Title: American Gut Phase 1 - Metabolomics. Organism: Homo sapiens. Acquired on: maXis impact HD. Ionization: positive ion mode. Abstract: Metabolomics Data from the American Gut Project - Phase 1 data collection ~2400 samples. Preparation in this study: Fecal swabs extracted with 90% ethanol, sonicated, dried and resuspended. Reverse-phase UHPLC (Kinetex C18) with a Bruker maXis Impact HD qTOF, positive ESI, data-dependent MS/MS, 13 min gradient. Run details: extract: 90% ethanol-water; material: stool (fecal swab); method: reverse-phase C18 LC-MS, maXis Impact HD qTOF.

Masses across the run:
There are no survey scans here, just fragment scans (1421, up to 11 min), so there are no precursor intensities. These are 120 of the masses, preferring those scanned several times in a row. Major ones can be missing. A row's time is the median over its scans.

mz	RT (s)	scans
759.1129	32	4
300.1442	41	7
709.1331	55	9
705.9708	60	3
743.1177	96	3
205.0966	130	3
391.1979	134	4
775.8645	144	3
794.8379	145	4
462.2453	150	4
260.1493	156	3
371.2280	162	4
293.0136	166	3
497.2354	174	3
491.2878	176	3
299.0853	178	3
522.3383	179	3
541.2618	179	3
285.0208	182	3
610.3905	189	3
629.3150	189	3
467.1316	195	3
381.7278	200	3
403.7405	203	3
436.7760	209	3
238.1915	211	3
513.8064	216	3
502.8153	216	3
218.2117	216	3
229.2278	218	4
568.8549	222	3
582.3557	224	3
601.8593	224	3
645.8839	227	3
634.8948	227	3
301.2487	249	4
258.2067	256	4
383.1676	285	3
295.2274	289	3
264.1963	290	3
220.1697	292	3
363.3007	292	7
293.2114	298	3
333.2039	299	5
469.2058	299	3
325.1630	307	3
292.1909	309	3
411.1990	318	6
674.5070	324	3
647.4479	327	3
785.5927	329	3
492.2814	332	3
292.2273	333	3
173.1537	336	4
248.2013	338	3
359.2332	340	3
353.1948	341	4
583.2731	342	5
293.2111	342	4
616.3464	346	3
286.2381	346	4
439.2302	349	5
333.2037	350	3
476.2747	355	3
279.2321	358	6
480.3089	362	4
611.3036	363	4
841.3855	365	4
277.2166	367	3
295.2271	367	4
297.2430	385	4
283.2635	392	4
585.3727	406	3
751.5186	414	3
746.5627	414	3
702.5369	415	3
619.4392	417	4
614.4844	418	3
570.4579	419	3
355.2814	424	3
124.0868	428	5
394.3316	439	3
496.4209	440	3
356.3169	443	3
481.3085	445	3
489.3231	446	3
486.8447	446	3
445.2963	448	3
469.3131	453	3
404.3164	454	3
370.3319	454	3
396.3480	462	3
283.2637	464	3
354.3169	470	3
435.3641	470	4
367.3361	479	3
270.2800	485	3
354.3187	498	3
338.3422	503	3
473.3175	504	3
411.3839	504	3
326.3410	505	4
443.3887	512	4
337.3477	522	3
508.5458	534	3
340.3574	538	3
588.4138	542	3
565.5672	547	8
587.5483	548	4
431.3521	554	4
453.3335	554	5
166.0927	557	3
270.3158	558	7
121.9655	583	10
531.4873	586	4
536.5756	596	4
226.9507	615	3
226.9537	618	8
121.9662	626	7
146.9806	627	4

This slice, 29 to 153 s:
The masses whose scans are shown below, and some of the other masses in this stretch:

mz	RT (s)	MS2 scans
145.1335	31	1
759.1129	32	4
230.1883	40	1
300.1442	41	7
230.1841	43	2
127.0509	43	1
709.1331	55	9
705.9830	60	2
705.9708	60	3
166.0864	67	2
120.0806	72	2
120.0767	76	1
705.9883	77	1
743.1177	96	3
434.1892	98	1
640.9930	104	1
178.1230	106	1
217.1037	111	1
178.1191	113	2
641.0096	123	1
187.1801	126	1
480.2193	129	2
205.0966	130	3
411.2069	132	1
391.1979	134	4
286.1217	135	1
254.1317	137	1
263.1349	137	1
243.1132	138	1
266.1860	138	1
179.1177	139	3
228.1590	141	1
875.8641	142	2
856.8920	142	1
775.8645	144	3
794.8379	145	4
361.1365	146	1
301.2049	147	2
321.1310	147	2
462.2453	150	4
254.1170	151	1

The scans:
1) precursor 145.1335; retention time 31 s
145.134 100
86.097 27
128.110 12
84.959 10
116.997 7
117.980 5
Ion C7H17N2O+, likely [M+H]+ of C7H16N2O; structure open.

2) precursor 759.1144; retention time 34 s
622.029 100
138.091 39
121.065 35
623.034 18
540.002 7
Low-mass fragments fit 138.091 C8H12NO+, 121.065 C8H9O+.

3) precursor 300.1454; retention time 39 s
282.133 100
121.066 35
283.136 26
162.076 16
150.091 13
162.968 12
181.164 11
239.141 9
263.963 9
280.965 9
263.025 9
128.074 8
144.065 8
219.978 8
Mass differences fit H2O to 282.133. Low-mass fragments fit 162.076 C6H12NO4+, 150.091 C9H12NO+, 144.065 C6H10NO3+.

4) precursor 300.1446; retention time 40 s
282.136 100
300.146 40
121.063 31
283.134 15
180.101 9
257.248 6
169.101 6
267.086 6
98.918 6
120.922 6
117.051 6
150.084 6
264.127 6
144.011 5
Ion formula probably C14H22NO6+. The call may need more than this one scan.

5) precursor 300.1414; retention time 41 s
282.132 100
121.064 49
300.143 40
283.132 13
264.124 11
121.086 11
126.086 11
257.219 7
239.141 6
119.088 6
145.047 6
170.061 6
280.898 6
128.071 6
Ion C12H23NNaO6+, likely [M+Na]+ of C12H23NO6; structure open. This ion alone may not settle the call. Estimated probability 0.86.
Peaks: 121.064: C8H9O+; 121.086: C5H13O3+; 128.071: C6H10NO2+; 145.047: C4H10NaO4+; 282.132: C12H21NNaO5+; 300.143: C12H23NNaO6+ (precursor)

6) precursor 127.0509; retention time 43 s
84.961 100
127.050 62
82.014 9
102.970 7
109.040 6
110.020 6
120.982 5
Ion formula probably C5H7N2O2+. The call may need more than this one scan. Much of the strong signal is not assigned to this ion.

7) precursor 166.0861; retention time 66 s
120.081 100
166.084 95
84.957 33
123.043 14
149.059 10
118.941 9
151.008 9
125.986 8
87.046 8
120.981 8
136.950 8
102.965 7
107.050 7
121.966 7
Mass differences fit CH2O2 to 120.081. Low-mass fragments fit 120.081 C8H10N+. Possible markers: 120.081 (phenylalanine immonium).

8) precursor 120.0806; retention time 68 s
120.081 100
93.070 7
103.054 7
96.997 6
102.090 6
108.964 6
Composition C8H10N+; not identified further.

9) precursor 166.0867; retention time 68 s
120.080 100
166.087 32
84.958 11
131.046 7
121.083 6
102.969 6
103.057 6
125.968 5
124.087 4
[M+H]+ of C9H11NO2: Phenylalanine, NC(Cc1ccccc1)C(=O)O. A better scan would help confirm this. Estimated probability 0.92.
Candidates for C9H11NO2 [M+H]+, with the chance of each: Phenylalanine, NC(Cc1ccccc1)C(=O)O (0.92); not listed (0.08)
Peaks: 120.080: C8H10N+ phenylalanine immonium; 166.087: C9H12NO2+ (precursor)

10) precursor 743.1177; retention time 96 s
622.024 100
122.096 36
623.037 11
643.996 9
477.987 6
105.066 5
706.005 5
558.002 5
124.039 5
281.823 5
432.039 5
Low-mass fragments fit 122.096 C8H12N+, 105.066 C3H9N2O2+.

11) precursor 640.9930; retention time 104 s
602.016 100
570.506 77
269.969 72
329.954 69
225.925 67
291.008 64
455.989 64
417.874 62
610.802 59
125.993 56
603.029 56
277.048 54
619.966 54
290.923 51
Reads as inorganic or metal-containing ion. Estimated probability 0.65.

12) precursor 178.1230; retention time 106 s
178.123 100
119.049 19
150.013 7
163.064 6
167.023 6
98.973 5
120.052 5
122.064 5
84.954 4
Ion formula probably C11H16NO+.

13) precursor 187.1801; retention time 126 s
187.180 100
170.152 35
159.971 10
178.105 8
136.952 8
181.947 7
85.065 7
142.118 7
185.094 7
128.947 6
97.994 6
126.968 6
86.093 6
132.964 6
Ion formula probably C10H23N2O+. A better scan would help confirm this.

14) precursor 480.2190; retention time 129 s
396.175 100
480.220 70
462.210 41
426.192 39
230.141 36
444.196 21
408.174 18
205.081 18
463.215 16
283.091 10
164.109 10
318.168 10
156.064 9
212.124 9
Ion C19H34N3O11+, likely [M+H]+ of C19H33N3O11; structure open. Estimated probability 0.76.
Candidates for C19H33N3O11 [M+H]+, with the chance of each: CC(C)CC(NCC(=O)C(O)C(O)C(O)CO)C(=O)NC(CC(=O)O)C(=O)NC(C)C(=O)O (in silico) (0.12); not listed (0.88)
Peaks: 205.081: C7H13N2O5+; 212.124: C6H18N3O5+; 230.141: C14H18N2O+•; 396.175: C18H26N3O7+; 408.174: C16H28N2O10+•; 444.196: C19H30N3O9+; 480.220: C19H34N3O11+ (precursor)

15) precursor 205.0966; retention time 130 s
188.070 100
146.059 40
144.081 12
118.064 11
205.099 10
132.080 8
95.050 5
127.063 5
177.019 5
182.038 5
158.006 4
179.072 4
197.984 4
[M+H]+ of C11H12N2O2, probably Tryptophan, NC(Cc1c[nH]c2ccccc12)C(=O)O. Estimated probability 0.81.
Candidates for C11H12N2O2 [M+H]+, with the chance of each: Tryptophan, NC(Cc1c[nH]c2ccccc12)C(=O)O (0.81); not listed (0.19)
Peaks: 95.050: C6H7O+; 118.064: C8H8N+; 132.080: C9H10N+; 144.081: C10H10N+; 146.059: C9H8NO+; 188.070: C11H10NO2+; 205.099: C11H13N2O2+ (precursor)

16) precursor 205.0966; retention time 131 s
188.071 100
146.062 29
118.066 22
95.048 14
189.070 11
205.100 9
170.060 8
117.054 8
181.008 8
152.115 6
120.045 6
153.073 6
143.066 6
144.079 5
[M+H]+ of C11H12N2O2, probably Tryptophan, NC(Cc1c[nH]c2ccccc12)C(=O)O. A better scan would help confirm this. Estimated probability 0.85.
Candidates for C11H12N2O2 [M+H]+, with the chance of each: Tryptophan, NC(Cc1c[nH]c2ccccc12)C(=O)O (0.85); not listed (0.15)
Peaks: 95.048: C6H7O+; 120.045: C7H6NO+; 170.060: C11H8NO+; 188.071: C11H10NO2+

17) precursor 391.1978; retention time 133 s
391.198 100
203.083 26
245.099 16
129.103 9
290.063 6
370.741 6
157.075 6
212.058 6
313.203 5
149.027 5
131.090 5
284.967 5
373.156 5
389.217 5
Ion formula probably C19H27N4O5+. A better scan would help confirm this.

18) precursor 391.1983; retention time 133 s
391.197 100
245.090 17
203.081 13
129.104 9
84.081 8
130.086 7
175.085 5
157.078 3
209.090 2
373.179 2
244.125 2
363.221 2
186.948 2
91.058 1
Ion formula probably C19H27N4O5+. A better scan would help confirm this.

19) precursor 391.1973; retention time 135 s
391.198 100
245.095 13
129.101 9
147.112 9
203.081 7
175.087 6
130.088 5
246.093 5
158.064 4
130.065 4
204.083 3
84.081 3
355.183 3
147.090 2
Ion C19H27N4O5+, likely [M+H]+ of C19H26N4O5; structure open. A better scan would help confirm this. Estimated probability 0.72.
Candidates for C19H26N4O5 [M+H]+, with the chance of each: NCCCCC(NC(=O)CC1NC(=O)C(Cc2ccccc2)NC1=O)C(=O)O (in silico) (0.11); not listed (0.89)
Peaks: 84.081: C5H10N+; 129.101: C6H13N2O+; 130.065: C9H8N+; 147.112: C6H15N2O2+; 175.087: C10H11N2O+; 203.081: C11H11N2O2+; 245.095: C16H11N3+•; 391.198: C19H27N4O5+ (precursor)

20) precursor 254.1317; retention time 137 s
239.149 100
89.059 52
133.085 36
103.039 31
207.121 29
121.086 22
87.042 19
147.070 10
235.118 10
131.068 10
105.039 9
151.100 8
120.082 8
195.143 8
Reads as magnesium adduct ion (MgC8H21N3O3Na+). Estimated probability 0.52.

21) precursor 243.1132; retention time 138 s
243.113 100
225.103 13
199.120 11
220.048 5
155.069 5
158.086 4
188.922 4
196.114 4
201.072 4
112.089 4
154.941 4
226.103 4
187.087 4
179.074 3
Ion C14H15N2O2+, likely [M+H]+ of C14H14N2O2; structure open.

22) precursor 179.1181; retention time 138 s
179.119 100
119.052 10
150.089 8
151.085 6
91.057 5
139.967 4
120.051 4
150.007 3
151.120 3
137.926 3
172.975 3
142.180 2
Ion formula probably C10H15N2O+. This ion alone may not settle the call.

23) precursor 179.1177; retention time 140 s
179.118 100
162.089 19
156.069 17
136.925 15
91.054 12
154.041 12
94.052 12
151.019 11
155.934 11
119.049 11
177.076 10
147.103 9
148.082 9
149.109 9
Ion formula probably C10H15N2O+. May be an in-source fragment.

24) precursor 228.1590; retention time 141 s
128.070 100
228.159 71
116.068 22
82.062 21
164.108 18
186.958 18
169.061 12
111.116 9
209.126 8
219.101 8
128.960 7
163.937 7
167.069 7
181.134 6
Ion C12H22NO3+, likely [M+H]+ of C12H21NO3; structure open. A better scan would help confirm this. Estimated probability 0.82.
Peaks: 111.116: C8H15+; 128.070: C6H10NO2+; 164.108: C10H14NO+; 228.159: C12H22NO3+ (precursor)

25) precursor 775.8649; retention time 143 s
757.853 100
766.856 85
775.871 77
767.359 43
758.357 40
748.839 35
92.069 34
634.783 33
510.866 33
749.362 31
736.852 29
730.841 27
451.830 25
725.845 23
Mass differences fit H2O to 757.853, CH3NO to 730.841.

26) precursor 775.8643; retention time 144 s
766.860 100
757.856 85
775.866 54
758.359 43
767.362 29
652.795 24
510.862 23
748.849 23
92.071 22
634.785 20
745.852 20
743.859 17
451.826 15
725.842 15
Mass differences fit CH2O to 745.852. Low-mass fragments fit 92.071 C3H10NO2+.

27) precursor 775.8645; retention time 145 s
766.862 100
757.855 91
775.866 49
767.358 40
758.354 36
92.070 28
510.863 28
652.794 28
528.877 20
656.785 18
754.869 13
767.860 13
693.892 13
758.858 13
Mass differences fit H2O to 757.855. Low-mass fragments fit 92.070 C3H10NO2+.

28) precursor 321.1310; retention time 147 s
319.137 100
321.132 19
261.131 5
Ion formula probably C15H22NaO6+. This ion alone may not settle the call. Much of the strong signal is not assigned to this ion.

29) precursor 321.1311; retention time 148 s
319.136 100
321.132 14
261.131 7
Ion formula probably C15H22NaO6+. This ion alone may not settle the call. Much of the strong signal is not assigned to this ion.

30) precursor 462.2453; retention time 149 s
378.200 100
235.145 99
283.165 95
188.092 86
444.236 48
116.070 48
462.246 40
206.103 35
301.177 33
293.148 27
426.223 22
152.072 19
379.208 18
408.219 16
Ion C20H36N3O9+, likely [M+H]+ of C20H35N3O9; structure open. Estimated probability 0.80.
Candidates for C20H35N3O9 [M+H]+, with the chance of each: CC(C)CC(NC(=O)C(C)NCC(=O)C(O)C(O)C(O)CO)C(=O)N1CCCC1C(=O)O (in silico) (0.11); CCC(C)C(NC(=O)C(C)NCC(=O)C(O)C(O)C(O)CO)C(=O)N1CCCC1C(=O)O (in silico) (0.04); not listed (0.85)
Peaks: 116.070: C5H10NO2+; 188.092: C8H14NO4+; 206.103: C8H16NO5+; 235.145: C13H19N2O2+; 283.165: C14H23N2O4+; 301.177: C14H25N2O5+; 379.208: C16H31N2O8+; 426.223: C20H32N3O7+; 462.246: C20H36N3O9+ (precursor)

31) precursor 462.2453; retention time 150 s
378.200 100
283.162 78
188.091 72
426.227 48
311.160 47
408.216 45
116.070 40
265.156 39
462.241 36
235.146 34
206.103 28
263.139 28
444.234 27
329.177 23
Ion C20H36N3O9+, likely [M+H]+ of C20H35N3O9; structure open. Estimated probability 0.82.
Candidates for C20H35N3O9 [M+H]+, with the chance of each: CC(C)CC(NC(=O)C(C)NCC(=O)C(O)C(O)C(O)CO)C(=O)N1CCCC1C(=O)O (in silico) (0.11); CCC(C)C(NC(=O)C(C)NCC(=O)C(O)C(O)C(O)CO)C(=O)N1CCCC1C(=O)O (in silico) (0.04); not listed (0.85)
Peaks: 116.070: C5H10NO2+; 188.091: C8H14NO4+; 206.103: C8H16NO5+; 311.160: C15H23N2O5+; 444.234: C20H34N3O8+; 462.241: C20H36N3O9+ (precursor)

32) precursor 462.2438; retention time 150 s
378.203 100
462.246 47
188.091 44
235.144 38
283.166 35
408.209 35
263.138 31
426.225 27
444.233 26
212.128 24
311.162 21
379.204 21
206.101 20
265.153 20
Ion C20H36N3O9+, likely [M+H]+ of C20H35N3O9; structure open. Estimated probability 0.84.
Candidates for C20H35N3O9 [M+H]+, with the chance of each: CC(C)CC(NC(=O)C(C)NCC(=O)C(O)C(O)C(O)CO)C(=O)N1CCCC1C(=O)O (in silico) (0.11); CCC(C)C(NC(=O)C(C)NCC(=O)C(O)C(O)C(O)CO)C(=O)N1CCCC1C(=O)O (in silico) (0.04); not listed (0.85)
Peaks: 188.091: C8H14NO4+; 206.101: C8H16NO5+; 212.128: C11H18NO3+; 235.144: C13H19N2O2+; 311.162: C18H21N3O2+•; 378.203: C19H28N3O5+; 426.225: C20H32N3O7+; 444.233: C20H34N3O8+; 462.246: C20H36N3O9+ (precursor)

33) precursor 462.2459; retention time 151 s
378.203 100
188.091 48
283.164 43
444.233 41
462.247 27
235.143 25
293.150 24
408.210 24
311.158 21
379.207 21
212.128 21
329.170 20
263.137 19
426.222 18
Ion C20H36N3O9+, likely [M+H]+ of C20H35N3O9; structure open. Estimated probability 0.83.
Candidates for C20H35N3O9 [M+H]+, with the chance of each: CC(C)CC(NC(=O)C(C)NCC(=O)C(O)C(O)C(O)CO)C(=O)N1CCCC1C(=O)O (in silico) (0.11); CCC(C)C(NC(=O)C(C)NCC(=O)C(O)C(O)C(O)CO)C(=O)N1CCCC1C(=O)O (in silico) (0.04); not listed (0.85)
Peaks: 188.091: C8H14NO4+; 212.128: C11H18NO3+; 283.164: C14H23N2O4+; 329.170: C15H25N2O6+; 378.203: C19H28N3O5+; 426.222: C20H32N3O7+; 444.233: C20H34N3O8+; 462.247: C20H36N3O9+ (precursor)

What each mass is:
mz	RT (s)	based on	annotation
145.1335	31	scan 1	probably C7H16N2O [M+H]+
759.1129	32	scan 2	not assigned
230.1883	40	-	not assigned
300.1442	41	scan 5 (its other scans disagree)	probably C12H23NO6 [M+Na]+
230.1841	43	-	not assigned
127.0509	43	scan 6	tentatively C5H7N2O2+ (the spectrum may be mixed)
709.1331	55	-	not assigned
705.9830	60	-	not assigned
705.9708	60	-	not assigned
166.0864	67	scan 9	likely Phenylalanine, C9H11NO2 [M+H]+
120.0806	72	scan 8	probably C8H10N+
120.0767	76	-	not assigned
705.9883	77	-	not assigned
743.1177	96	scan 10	not assigned
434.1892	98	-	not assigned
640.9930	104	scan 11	probably an inorganic or metal-containing ion
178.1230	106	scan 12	tentatively C11H16NO+
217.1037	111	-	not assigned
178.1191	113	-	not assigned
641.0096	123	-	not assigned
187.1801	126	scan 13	tentatively C10H23N2O+
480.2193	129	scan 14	probably C19H33N3O11 [M+H]+
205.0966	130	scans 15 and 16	likely Tryptophan, C11H12N2O2 [M+H]+
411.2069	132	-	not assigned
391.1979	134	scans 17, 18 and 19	probably C19H26N4O5 [M+H]+
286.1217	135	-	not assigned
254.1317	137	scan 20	probably a magnesium adduct ion
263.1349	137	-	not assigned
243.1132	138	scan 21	probably C14H14N2O2 [M+H]+
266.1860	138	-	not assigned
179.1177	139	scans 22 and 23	tentatively C10H15N2O+
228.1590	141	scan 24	probably C12H21NO3 [M+H]+
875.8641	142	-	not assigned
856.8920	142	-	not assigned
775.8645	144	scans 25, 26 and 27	not assigned
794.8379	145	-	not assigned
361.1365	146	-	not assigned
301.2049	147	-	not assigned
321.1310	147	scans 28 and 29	tentatively C15H22NaO6+ (the spectrum may be mixed)
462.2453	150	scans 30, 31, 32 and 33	probably C20H35N3O9 [M+H]+
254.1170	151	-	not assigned